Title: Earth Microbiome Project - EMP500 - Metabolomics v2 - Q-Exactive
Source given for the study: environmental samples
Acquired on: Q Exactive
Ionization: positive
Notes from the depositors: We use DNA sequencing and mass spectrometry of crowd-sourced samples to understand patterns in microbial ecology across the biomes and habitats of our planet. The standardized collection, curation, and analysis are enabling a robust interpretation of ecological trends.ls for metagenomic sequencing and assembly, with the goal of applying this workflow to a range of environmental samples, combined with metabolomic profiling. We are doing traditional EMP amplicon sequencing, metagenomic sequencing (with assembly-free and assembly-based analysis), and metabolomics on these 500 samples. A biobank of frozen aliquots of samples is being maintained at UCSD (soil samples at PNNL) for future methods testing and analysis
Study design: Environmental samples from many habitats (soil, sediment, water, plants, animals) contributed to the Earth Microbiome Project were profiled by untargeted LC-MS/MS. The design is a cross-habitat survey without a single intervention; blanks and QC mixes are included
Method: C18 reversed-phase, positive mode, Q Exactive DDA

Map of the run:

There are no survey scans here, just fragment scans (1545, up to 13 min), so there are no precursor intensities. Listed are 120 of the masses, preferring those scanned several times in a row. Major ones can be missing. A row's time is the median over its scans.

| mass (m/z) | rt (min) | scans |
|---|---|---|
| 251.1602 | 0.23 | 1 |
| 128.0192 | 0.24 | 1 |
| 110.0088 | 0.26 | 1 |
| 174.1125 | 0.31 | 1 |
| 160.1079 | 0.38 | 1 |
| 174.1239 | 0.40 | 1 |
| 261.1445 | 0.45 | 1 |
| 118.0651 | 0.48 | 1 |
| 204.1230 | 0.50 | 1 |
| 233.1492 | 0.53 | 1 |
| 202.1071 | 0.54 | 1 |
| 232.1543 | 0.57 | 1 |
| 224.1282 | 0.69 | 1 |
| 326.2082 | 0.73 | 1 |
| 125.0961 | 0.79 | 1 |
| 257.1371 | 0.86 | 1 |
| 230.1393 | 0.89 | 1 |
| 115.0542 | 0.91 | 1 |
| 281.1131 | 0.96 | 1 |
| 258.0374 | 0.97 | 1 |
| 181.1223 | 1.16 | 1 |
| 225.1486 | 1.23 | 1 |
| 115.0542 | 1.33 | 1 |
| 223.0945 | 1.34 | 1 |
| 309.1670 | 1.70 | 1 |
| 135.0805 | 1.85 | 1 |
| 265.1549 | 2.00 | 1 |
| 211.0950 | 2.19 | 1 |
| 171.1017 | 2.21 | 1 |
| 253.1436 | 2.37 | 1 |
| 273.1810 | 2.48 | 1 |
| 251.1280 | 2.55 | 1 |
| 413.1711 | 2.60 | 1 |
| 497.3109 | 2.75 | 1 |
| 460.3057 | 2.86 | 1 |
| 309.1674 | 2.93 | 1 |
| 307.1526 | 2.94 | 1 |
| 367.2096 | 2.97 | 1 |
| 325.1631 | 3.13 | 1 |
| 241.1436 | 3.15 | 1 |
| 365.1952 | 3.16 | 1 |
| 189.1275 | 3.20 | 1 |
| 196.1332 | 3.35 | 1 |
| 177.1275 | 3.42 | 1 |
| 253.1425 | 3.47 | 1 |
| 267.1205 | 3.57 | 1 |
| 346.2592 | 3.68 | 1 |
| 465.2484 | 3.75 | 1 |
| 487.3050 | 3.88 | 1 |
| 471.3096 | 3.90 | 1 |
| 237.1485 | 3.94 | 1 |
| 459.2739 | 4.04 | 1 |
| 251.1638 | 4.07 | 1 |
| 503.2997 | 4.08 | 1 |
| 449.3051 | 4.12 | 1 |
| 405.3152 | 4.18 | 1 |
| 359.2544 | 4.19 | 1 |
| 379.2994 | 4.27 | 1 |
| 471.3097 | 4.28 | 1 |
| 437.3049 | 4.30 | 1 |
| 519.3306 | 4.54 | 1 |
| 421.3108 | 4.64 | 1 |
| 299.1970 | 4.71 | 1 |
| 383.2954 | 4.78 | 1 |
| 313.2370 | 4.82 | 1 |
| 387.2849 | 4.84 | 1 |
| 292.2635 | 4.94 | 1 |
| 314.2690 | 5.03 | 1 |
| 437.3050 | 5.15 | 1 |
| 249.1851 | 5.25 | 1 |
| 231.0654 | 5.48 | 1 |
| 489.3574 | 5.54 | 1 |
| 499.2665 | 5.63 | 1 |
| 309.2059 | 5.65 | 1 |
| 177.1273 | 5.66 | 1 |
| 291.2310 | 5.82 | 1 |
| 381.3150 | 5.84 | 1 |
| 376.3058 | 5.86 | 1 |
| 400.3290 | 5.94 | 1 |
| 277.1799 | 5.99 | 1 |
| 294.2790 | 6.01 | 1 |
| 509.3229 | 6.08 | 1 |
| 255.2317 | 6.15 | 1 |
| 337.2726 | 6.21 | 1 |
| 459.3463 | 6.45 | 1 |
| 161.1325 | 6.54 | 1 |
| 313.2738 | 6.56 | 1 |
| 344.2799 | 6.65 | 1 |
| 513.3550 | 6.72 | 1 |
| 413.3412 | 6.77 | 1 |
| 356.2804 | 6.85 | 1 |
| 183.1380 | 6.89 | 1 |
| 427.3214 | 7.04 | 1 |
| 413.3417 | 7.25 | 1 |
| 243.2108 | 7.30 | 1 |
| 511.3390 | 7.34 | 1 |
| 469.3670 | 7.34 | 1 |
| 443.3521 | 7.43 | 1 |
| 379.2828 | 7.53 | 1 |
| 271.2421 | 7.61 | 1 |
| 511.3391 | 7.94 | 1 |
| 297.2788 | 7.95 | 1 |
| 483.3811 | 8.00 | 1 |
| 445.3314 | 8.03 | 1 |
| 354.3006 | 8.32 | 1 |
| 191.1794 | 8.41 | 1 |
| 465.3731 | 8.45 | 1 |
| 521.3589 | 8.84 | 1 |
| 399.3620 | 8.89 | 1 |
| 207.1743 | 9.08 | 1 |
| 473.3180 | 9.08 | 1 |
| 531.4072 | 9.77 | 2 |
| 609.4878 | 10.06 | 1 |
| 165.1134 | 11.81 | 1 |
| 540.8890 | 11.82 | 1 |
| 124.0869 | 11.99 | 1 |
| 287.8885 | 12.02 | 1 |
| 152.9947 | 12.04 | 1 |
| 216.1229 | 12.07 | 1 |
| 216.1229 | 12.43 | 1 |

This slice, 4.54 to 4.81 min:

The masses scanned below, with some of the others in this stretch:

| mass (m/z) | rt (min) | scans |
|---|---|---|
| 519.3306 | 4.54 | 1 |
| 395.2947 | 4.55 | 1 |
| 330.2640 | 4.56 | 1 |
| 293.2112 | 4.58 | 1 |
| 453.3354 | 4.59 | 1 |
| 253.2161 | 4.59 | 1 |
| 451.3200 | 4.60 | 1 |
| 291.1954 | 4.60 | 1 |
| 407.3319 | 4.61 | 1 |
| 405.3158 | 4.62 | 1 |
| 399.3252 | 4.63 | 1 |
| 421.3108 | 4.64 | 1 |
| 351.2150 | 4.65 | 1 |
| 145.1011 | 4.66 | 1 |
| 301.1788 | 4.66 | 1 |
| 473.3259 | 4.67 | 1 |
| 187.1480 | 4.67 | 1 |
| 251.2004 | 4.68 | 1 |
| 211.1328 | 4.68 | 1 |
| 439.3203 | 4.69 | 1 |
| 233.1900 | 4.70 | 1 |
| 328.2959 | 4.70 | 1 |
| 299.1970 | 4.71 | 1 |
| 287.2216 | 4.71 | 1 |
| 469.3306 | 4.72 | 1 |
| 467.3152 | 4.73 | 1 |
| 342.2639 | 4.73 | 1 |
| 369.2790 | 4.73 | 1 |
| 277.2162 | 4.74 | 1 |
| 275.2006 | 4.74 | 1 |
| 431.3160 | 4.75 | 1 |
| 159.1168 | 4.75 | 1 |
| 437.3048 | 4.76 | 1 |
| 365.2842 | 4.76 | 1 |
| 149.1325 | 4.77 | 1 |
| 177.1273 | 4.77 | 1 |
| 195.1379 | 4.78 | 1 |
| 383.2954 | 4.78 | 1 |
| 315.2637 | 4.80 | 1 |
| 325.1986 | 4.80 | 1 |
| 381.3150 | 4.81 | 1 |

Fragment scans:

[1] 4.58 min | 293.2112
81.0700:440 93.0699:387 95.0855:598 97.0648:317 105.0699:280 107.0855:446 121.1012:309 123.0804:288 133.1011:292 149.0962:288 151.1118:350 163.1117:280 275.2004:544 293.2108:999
Composition C18H29O3+; not identified further. Likely class: Fatty Acyls.
Peaks: 293.2108 C18H29O3+ precursor; 275.2004 C18H27O2+; 163.1117 C11H15O+; 151.1118 C10H15O+; 149.0962 C10H13O+; 123.0804 C8H11O+; 107.0855 C8H11+; 105.0699 C8H9+; 97.0648 C6H9O+; 95.0855 C7H11+; 93.0699 C7H9+; 81.0700 C6H9+

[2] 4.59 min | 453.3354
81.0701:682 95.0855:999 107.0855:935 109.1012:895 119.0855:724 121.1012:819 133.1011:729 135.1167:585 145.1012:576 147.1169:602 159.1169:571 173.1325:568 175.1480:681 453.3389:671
Composition C30H45O3+; not identified further. Likely class: Prenol lipids.
Peaks: 453.3389 C30H45O3+ precursor; 175.1480 C13H19+; 119.0855 C9H11+; 109.1012 C8H13+; 107.0855 C8H11+; 95.0855 C7H11+; 81.0701 C6H9+

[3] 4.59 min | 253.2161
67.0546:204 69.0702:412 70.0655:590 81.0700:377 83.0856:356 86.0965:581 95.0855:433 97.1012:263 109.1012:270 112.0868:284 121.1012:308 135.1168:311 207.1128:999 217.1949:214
Losses from the precursor: 2 H2O to 217.1949. By mass alone: 109.1012 C8H13+, 97.1012 C7H13+, 95.0855 C7H11+, 83.0856 C6H11+, 81.0700 C6H9+, 69.0702 C5H9+, 67.0546 C5H7+. No formula scored well. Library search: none.

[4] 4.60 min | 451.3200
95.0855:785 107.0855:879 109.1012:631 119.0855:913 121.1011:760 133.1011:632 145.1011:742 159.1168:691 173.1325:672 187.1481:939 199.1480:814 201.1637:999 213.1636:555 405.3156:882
Level 3: C30H42O3 | [M+H]+ | Dysolenticin B or isomer | CC(C)=CC1C=C(C2CCC3(C)C4=CCC5C(C)(C)C(=O)CCC5(C)C4CCC23C)C(=O)O1.
Peaks: 405.3156 C29H41O+; 213.1636 C16H21+; 201.1637 C15H21+; 199.1480 C15H19+; 187.1481 C14H19+; 119.0855 C9H11+; 107.0855 C8H11+

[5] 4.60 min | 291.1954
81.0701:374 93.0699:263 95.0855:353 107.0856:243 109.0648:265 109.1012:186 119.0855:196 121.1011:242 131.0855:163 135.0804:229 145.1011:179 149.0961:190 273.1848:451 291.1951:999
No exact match. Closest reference: FA 18:3;O2 ([M+H-H2O]+ 293.2111), shifted by -2.0157 (-H2). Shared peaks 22, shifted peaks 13. That gives C18H27O3+. The link is tentative.
Peaks: 291.1951 C18H27O3+ precursor; 273.1848 C18H25O2+; 149.0961 C10H13O+; 135.0804 C9H11O+; 119.0855 C9H11+; 109.1012 C8H13+; 109.0648 C7H9O+; 107.0856 C8H11+; 95.0855 C7H11+; 93.0699 C7H9+; 81.0701 C6H9+

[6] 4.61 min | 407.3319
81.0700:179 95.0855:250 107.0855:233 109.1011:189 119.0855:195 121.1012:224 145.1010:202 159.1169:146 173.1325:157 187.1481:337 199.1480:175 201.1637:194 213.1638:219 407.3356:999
By mass alone: 119.0855 C9H11+, 109.1011 C8H13+, 107.0855 C8H11+, 95.0855 C7H11+, 81.0700 C6H9+. No formula scored well. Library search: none.

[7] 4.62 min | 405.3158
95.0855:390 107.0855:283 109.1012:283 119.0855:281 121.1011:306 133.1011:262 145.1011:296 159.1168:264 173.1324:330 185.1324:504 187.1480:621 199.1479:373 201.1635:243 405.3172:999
Ion formula probably C29H41O+.
Peaks: 405.3172 C29H41O+ precursor; 201.1635 C15H21+; 199.1479 C15H19+; 187.1480 C14H19+; 185.1324 C14H17+; 119.0855 C9H11+; 109.1012 C8H13+; 107.0855 C8H11+; 95.0855 C7H11+

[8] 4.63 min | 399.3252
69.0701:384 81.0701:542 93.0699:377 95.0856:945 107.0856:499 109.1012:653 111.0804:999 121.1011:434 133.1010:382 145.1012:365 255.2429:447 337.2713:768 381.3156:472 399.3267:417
Composition C27H43O2+; not identified further.
Peaks: 399.3267 C27H43O2+ precursor; 381.3156 C27H41O+; 111.0804 C7H11O+; 109.1012 C8H13+; 107.0856 C8H11+; 95.0856 C7H11+; 93.0699 C7H9+; 81.0701 C6H9+; 69.0701 C5H9+
Chance of each structure: CC(=CCCC(C)C)C1CCC2C3CC(=O)C4CC(=O)CCC4(C)C3CCC12C as [M+H]+, p=0.16; CC(C)=CCCC(C)C1CCC2C3CC=C4CC(O)CC(=O)C4(C)C3CCC12C as [M+H]+, p=0.07; Calcitriol, C=C1C(=CC=C2CCCC3(C)C2CCC3C(C)CCCC(C)(C)O)CC(O)CC1O as [M+H-H2O]+, p=0.03; not listed, p=0.74

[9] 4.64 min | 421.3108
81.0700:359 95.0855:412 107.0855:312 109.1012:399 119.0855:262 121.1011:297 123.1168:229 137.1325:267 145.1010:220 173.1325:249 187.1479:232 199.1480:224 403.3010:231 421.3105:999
Composition C29H41O2+; not identified further.
Peaks: 421.3105 C29H41O2+ precursor; 199.1480 C15H19+; 187.1479 C14H19+; 137.1325 C10H17+; 119.0855 C9H11+; 109.1012 C8H13+; 107.0855 C8H11+; 95.0855 C7H11+; 81.0700 C6H9+

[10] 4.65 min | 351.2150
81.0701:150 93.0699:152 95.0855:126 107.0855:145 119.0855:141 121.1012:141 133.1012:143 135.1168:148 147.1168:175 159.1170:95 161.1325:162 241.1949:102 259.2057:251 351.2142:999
By mass alone: 119.0855 C9H11+, 107.0855 C8H11+, 95.0855 C7H11+, 93.0699 C7H9+, 81.0701 C6H9+. Candidate ion formulas, none certain: C18H32NaO5+, score 0.19. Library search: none.

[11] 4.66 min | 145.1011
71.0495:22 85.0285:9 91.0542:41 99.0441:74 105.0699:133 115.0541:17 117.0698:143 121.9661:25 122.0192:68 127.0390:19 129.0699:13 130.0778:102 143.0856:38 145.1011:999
Composition C11H13+; not identified further.
Peaks: 130.0778 C10H10+•; 129.0699 C10H9+; 117.0698 C9H9+; 115.0541 C9H7+; 105.0699 C8H9+; 91.0542 C7H7+

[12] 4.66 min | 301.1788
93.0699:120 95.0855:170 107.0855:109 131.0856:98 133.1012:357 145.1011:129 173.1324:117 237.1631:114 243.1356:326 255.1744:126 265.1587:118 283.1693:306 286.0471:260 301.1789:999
Composition C19H25O3+; not identified further.
Peaks: 301.1789 C19H25O3+ precursor; 283.1693 C19H23O2+; 265.1587 C19H21O+; 255.1744 C18H23O+; 237.1631 C18H21+; 107.0855 C8H11+; 95.0855 C7H11+; 93.0699 C7H9+

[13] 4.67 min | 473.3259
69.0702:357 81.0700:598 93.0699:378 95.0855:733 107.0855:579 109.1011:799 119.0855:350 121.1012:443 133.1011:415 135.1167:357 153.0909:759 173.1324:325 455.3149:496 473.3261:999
Composition C29H45O5+; not identified further.
Peaks: 473.3261 C29H45O5+ precursor; 455.3149 C29H43O4+; 153.0909 C9H13O2+; 119.0855 C9H11+; 109.1011 C8H13+; 107.0855 C8H11+; 95.0855 C7H11+; 93.0699 C7H9+; 81.0700 C6H9+; 69.0702 C5H9+

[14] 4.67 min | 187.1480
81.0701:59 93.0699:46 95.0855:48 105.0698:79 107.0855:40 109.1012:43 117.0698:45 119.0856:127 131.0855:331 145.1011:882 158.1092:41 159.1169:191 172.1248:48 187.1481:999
Composition C14H19+; not identified further.
Peaks: 187.1481 C14H19+ precursor; 119.0856 C9H11+; 117.0698 C9H9+; 109.1012 C8H13+; 107.0855 C8H11+; 105.0698 C8H9+; 95.0855 C7H11+; 93.0699 C7H9+; 81.0701 C6H9+

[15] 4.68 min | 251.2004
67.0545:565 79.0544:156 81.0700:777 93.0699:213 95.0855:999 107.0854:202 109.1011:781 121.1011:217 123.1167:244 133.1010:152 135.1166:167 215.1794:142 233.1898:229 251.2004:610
Composition C16H27O2+; not identified further.
Peaks: 251.2004 C16H27O2+ precursor; 233.1898 C16H25O+; 215.1794 C16H23+; 109.1011 C8H13+; 107.0854 C8H11+; 95.0855 C7H11+; 93.0699 C7H9+; 81.0700 C6H9+; 79.0544 C6H7+; 67.0545 C5H7+

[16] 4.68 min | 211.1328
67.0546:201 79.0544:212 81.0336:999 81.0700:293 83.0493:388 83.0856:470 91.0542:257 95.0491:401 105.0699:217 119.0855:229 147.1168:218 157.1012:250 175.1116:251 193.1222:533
Composition C12H19O3+; not identified further.
Peaks: 193.1222 C12H17O2+; 175.1116 C12H15O+; 157.1012 C12H13+; 119.0855 C9H11+; 105.0699 C8H9+; 95.0491 C6H7O+; 91.0542 C7H7+; 83.0856 C6H11+; 83.0493 C5H7O+; 81.0700 C6H9+; 81.0336 C5H5O+; 79.0544 C6H7+; 67.0546 C5H7+

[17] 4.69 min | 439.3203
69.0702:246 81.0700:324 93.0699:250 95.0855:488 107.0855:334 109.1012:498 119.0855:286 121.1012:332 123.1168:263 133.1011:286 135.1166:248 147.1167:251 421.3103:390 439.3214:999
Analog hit: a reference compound | CC(=CCCC(C)C1CCC2(C)C3=CCC4C(C)(C)C(=O)CCC4(C)C3CCC12C)C(=O)O | [M+H]+ | delta -16.0313 | -CH4. (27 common, 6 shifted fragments) Likely C29H42O3, observed as [M+H]+. The link is tentative.
Peaks: 439.3214 C29H43O3+ precursor; 421.3103 C29H41O2+; 119.0855 C9H11+; 109.1012 C8H13+; 107.0855 C8H11+; 95.0855 C7H11+; 93.0699 C7H9+; 81.0700 C6H9+; 69.0702 C5H9+

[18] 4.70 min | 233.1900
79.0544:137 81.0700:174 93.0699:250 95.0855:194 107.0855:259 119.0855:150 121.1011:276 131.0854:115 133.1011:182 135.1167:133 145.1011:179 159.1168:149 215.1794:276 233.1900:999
Composition C16H25O+; not identified further.
Peaks: 233.1900 C16H25O+ precursor; 215.1794 C16H23+; 119.0855 C9H11+; 107.0855 C8H11+; 95.0855 C7H11+; 93.0699 C7H9+; 81.0700 C6H9+; 79.0544 C6H7+

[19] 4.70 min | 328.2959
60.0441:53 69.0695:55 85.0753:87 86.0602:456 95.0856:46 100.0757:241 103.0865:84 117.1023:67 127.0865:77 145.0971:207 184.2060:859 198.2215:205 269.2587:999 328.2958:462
Ion formula probably C18H38N3O2+.
Peaks: 328.2958 C18H38N3O2+ precursor; 269.2587 C16H33N2O+; 198.2215 C13H28N+; 184.2060 C12H26N+; 127.0865 C6H11N2O+; 117.1023 C5H13N2O+; 103.0865 C4H11N2O+; 100.0757 C5H10NO+; 95.0856 C7H11+; 86.0602 C4H8NO+; 85.0753 C4H9N2+; 69.0695 C5H9+; 60.0441 C2H6NO+

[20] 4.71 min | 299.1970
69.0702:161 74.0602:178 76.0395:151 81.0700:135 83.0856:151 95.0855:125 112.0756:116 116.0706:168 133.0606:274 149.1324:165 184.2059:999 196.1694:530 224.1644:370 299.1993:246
Ion C15H27N2O4+; neutral C15H26N2O4, RDBE 4; structure open.
Peaks: 299.1993 C15H27N2O4+ precursor; 224.1644 C13H22NO2+; 196.1694 C12H22NO+; 184.2059 C12H26N+; 133.0606 C4H9N2O3+; 116.0706 C5H10NO2+; 112.0756 C6H10NO+; 95.0855 C7H11+; 83.0856 C6H11+; 81.0700 C6H9+; 76.0395 C2H6NO2+; 74.0602 C3H8NO+; 69.0702 C5H9+

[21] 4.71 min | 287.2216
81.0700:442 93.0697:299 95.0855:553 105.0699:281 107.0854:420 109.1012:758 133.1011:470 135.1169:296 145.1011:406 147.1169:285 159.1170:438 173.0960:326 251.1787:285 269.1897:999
Ion formula probably C16H31O4+.
Peaks: 109.1012 C8H13+; 107.0854 C8H11+; 105.0699 C8H9+; 95.0855 C7H11+; 93.0697 C7H9+; 81.0700 C6H9+

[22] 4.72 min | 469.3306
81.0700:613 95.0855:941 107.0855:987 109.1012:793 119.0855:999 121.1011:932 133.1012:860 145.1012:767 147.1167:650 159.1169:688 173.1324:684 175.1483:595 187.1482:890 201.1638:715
C30H45O4+; most likely C30H44O4 as [M+H]+. No structure assigned. Likely class: Prenol lipids.
Peaks: 201.1638 C15H21+; 187.1482 C14H19+; 175.1483 C13H19+; 119.0855 C9H11+; 109.1012 C8H13+; 107.0855 C8H11+; 95.0855 C7H11+; 81.0700 C6H9+
Chance of each structure for C30H44O4 [M+H]+: CC1(C(=O)O)CCC2(C)CCC3(C)C(=C2C1)CC(=O)C1C2(C)CCC(=O)C(C)(C)C2CCC13C, p=0.07; CC1(C)CCC23CCC4(C)C(CCC5C6(C)CC(=O)C(=O)C(C)(C)C6CCC54C)C2C1OC3=O, p=0.03; not listed, p=0.90

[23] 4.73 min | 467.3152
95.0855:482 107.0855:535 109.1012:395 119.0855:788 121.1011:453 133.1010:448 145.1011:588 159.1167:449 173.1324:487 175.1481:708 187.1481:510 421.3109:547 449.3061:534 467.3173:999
Level 3: related to the [M+H-H2O]+ ion of Asiatic Acid, CC1CCC2(C(=O)O)CCC3(C)C(=CCC4C5(C)CC(O)C(O)C(C)(CO)C5CCC43C)C2C1C, with -H4 (-4.0313 Da). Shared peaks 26, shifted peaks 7. That gives C30H43O4+. The scaffold is a hypothesis.
Peaks: 467.3173 C30H43O4+ precursor; 449.3061 C30H41O3+; 421.3109 C29H41O2+; 187.1481 C14H19+; 175.1481 C13H19+; 119.0855 C9H11+; 109.1012 C8H13+; 107.0855 C8H11+; 95.0855 C7H11+

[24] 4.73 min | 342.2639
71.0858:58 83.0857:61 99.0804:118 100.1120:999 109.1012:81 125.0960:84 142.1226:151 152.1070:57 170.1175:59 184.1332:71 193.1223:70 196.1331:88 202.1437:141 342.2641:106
Composition C19H36NO4+; not identified further.
Peaks: 342.2641 C19H36NO4+ precursor; 202.1437 C10H20NO3+; 196.1331 C11H18NO2+; 184.1332 C10H18NO2+; 170.1175 C9H16NO2+; 152.1070 C9H14NO+; 142.1226 C8H16NO+; 125.0960 C8H13O+; 109.1012 C8H13+; 100.1120 C6H14N+; 99.0804 C6H11O+; 83.0857 C6H11+; 71.0858 C5H11+

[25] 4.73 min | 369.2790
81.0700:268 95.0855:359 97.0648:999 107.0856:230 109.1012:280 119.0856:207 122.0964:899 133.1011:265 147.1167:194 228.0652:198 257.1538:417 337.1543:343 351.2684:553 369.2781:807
Ion formula probably C25H37O2+.
Peaks: 369.2781 C25H37O2+ precursor; 351.2684 C25H35O+; 257.1538 C17H21O2+; 119.0856 C9H11+; 109.1012 C8H13+; 107.0856 C8H11+; 97.0648 C6H9O+; 95.0855 C7H11+; 81.0700 C6H9+
Chance of each structure: Variecolin, C=C(C)C1CCC2(C)CCC3(C)CC4C(C)CC(=O)C4C(C=O)=CCC3C12 as [M+H]+, p=0.08; CC(CCCC(=O)O)C1CCC2C3CCC4=CC(=O)CCC4(C)C3CCC12C as [M+H-H2O]+, p=0.03; not listed, p=0.89

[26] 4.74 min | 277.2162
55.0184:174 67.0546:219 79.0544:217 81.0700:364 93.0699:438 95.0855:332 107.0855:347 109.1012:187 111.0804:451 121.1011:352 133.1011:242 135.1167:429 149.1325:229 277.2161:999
Composition C18H29O2+; not identified further.
Peaks: 277.2161 C18H29O2+ precursor; 111.0804 C7H11O+; 109.1012 C8H13+; 107.0855 C8H11+; 95.0855 C7H11+; 93.0699 C7H9+; 81.0700 C6H9+; 79.0544 C6H7+; 67.0546 C5H7+; 55.0184 C3H3O+

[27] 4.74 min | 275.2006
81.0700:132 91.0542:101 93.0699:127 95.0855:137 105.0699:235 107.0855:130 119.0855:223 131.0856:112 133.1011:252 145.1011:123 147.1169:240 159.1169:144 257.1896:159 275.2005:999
Composition C18H27O2+; not identified further. Likely class: Fatty Acyls.
Peaks: 275.2005 C18H27O2+ precursor; 257.1896 C18H25O+; 119.0855 C9H11+; 107.0855 C8H11+; 105.0699 C8H9+; 95.0855 C7H11+; 93.0699 C7H9+; 91.0542 C7H7+; 81.0700 C6H9+

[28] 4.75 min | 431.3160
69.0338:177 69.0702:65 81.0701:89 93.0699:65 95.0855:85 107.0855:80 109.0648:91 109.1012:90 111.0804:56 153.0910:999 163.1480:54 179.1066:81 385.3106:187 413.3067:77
Composition C27H43O4+; not identified further.
Peaks: 385.3106 C26H41O2+; 179.1066 C11H15O2+; 163.1480 C12H19+; 153.0910 C9H13O2+; 111.0804 C7H11O+; 109.1012 C8H13+; 109.0648 C7H9O+; 107.0855 C8H11+; 95.0855 C7H11+; 93.0699 C7H9+; 81.0701 C6H9+; 69.0702 C5H9+; 69.0338 C4H5O+

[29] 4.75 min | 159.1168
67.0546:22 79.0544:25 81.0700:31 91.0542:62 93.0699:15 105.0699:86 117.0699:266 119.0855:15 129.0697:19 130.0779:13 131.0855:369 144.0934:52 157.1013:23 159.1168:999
Composition C12H15+; not identified further.
Peaks: 144.0934 C11H12+•; 129.0697 C10H9+; 117.0699 C9H9+; 105.0699 C8H9+; 93.0699 C7H9+; 91.0542 C7H7+; 81.0700 C6H9+; 79.0544 C6H7+; 67.0546 C5H7+

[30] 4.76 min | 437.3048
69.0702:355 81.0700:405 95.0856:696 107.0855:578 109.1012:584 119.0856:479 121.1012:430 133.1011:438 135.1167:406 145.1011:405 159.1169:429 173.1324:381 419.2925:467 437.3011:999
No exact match. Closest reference: enoxolone, CC1(C(=O)O)CCC2(C)CCC3(C)C(=CC(=O)C4C5(C)CCC(O)C(C)(C)C5CCC43C)C2C1 ([M+H-H2O]+ 453.3363), shifted by -16.0313 (-CH4). (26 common, 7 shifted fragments) That gives C29H41O3+. The formula is firmer than the structure.
Peaks: 437.3011 C29H41O3+ precursor; 119.0856 C9H11+; 109.1012 C8H13+; 107.0855 C8H11+; 95.0856 C7H11+; 81.0700 C6H9+; 69.0702 C5H9+

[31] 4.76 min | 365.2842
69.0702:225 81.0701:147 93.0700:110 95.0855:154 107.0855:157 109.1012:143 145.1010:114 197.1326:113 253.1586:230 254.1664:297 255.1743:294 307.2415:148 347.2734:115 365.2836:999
Ion formula probably C26H37O+. This ion alone may not settle the call.
Peaks: 365.2836 C26H37O+ precursor; 347.2734 C26H35+; 307.2415 C23H31+; 255.1743 C18H23O+; 254.1664 C18H22O+•; 253.1586 C18H21O+; 197.1326 C15H17+; 109.1012 C8H13+; 107.0855 C8H11+; 95.0855 C7H11+; 93.0700 C7H9+; 81.0701 C6H9+; 69.0702 C5H9+

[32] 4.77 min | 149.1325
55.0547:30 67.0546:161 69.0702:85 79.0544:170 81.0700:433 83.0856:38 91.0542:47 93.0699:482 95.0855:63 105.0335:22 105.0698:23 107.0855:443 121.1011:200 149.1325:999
Composition C11H17+; not identified further.
Peaks: 107.0855 C8H11+; 105.0698 C8H9+; 95.0855 C7H11+; 93.0699 C7H9+; 91.0542 C7H7+; 83.0856 C6H11+; 81.0700 C6H9+; 79.0544 C6H7+; 69.0702 C5H9+; 67.0546 C5H7+; 55.0547 C4H7+

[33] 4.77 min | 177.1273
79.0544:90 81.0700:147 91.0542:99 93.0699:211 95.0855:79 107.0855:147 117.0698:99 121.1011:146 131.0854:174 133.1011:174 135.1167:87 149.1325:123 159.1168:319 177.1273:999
Composition C12H17O+; not identified further.
Peaks: 177.1273 C12H17O+ precursor; 117.0698 C9H9+; 107.0855 C8H11+; 95.0855 C7H11+; 93.0699 C7H9+; 91.0542 C7H7+; 81.0700 C6H9+; 79.0544 C6H7+

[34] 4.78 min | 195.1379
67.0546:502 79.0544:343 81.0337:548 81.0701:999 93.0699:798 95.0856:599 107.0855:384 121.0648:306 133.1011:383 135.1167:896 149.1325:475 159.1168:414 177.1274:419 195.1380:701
Composition C12H19O2+; not identified further.
Peaks: 195.1380 C12H19O2+ precursor; 177.1274 C12H17O+; 121.0648 C8H9O+; 107.0855 C8H11+; 95.0856 C7H11+; 93.0699 C7H9+; 81.0701 C6H9+; 81.0337 C5H5O+; 79.0544 C6H7+; 67.0546 C5H7+

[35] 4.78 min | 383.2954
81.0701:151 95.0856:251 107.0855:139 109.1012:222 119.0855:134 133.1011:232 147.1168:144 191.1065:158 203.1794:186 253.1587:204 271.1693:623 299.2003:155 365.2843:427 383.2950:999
Ion formula probably C26H39O2+. Likely class: Steroids and steroid derivatives. A better scan would help confirm this.
Peaks: 383.2950 C26H39O2+ precursor; 365.2843 C26H37O+; 299.2003 C20H27O2+; 271.1693 C18H23O2+; 253.1587 C18H21O+; 203.1794 C15H23+; 191.1065 C12H15O2+; 119.0855 C9H11+; 109.1012 C8H13+; 107.0855 C8H11+; 95.0856 C7H11+; 81.0701 C6H9+
Chance of each structure: CC(=O)CCCC(C)C1CCC2C3=CC=C4CC(O)CC(O)C4(C)C3CCC21C as [M+H-H2O]+, p=0.09; CC(C=CC(C)C1CC(O)C2=C3CC(O)C4CC(O)CCC4(C)C3CCC21C)CO as [M+H-2H2O]+, p=0.03; not listed, p=0.88

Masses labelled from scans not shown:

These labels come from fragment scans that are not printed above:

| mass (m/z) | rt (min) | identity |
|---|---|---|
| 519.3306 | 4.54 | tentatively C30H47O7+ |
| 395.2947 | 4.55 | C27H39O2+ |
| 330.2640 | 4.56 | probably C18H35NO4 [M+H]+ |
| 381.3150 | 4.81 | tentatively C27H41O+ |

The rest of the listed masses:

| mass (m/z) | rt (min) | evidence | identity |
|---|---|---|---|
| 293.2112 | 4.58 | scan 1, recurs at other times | C18H29O3+ (perhaps background, or a peak's tail) |
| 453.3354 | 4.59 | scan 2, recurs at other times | C30H45O3+ (perhaps background, or a peak's tail) |
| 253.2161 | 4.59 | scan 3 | no label |
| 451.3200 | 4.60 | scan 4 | tentatively Dysolenticin B or an isomer, C30H42O3 [M+H]+ |
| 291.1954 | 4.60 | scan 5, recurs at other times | C18H27O3+ (perhaps background, or a peak's tail) |
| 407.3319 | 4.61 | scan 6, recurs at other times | no label (perhaps background, or a peak's tail) |
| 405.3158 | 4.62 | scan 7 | tentatively C29H41O+ |
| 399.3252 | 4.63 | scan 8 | C27H43O2+ |
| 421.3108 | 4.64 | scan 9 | C29H41O2+ |
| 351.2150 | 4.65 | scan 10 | no label |
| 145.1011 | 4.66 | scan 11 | C11H13+ |
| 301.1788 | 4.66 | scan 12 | C19H25O3+ |
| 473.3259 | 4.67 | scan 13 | C29H45O5+ |
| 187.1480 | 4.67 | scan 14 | C14H19+ |
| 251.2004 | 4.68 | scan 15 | C16H27O2+ |
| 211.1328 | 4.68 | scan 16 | C12H19O3+ |
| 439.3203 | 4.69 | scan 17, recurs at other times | probably C29H42O3 [M+H]+ (perhaps background, or a peak's tail) |
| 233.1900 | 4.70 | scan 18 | C16H25O+ |
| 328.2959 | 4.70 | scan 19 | tentatively C18H38N3O2+ |
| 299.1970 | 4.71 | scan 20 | C15H27N2O4+ |
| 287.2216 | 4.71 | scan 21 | tentatively C16H31O4+ |
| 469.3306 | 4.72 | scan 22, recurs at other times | probably C30H44O4 [M+H]+ (perhaps background, or a peak's tail) |
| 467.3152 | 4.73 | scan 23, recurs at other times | C30H43O4+ (perhaps background, or a peak's tail) |
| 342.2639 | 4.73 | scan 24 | C19H36NO4+ |
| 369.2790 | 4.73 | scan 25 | tentatively C25H37O2+ |
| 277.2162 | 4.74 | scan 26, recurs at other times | C18H29O2+ (perhaps background, or a peak's tail) |
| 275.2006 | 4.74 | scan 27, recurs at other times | C18H27O2+ (perhaps background, or a peak's tail) |
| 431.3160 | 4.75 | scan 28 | C27H43O4+ |
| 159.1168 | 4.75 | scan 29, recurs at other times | C12H15+ (perhaps background, or a peak's tail) |
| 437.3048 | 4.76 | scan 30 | C29H41O3+ |
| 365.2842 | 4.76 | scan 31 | tentatively C26H37O+ |
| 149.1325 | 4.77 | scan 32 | C11H17+ |
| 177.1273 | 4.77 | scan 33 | C12H17O+ |
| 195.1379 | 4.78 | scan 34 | C12H19O2+ |
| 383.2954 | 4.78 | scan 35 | tentatively C26H39O2+ |
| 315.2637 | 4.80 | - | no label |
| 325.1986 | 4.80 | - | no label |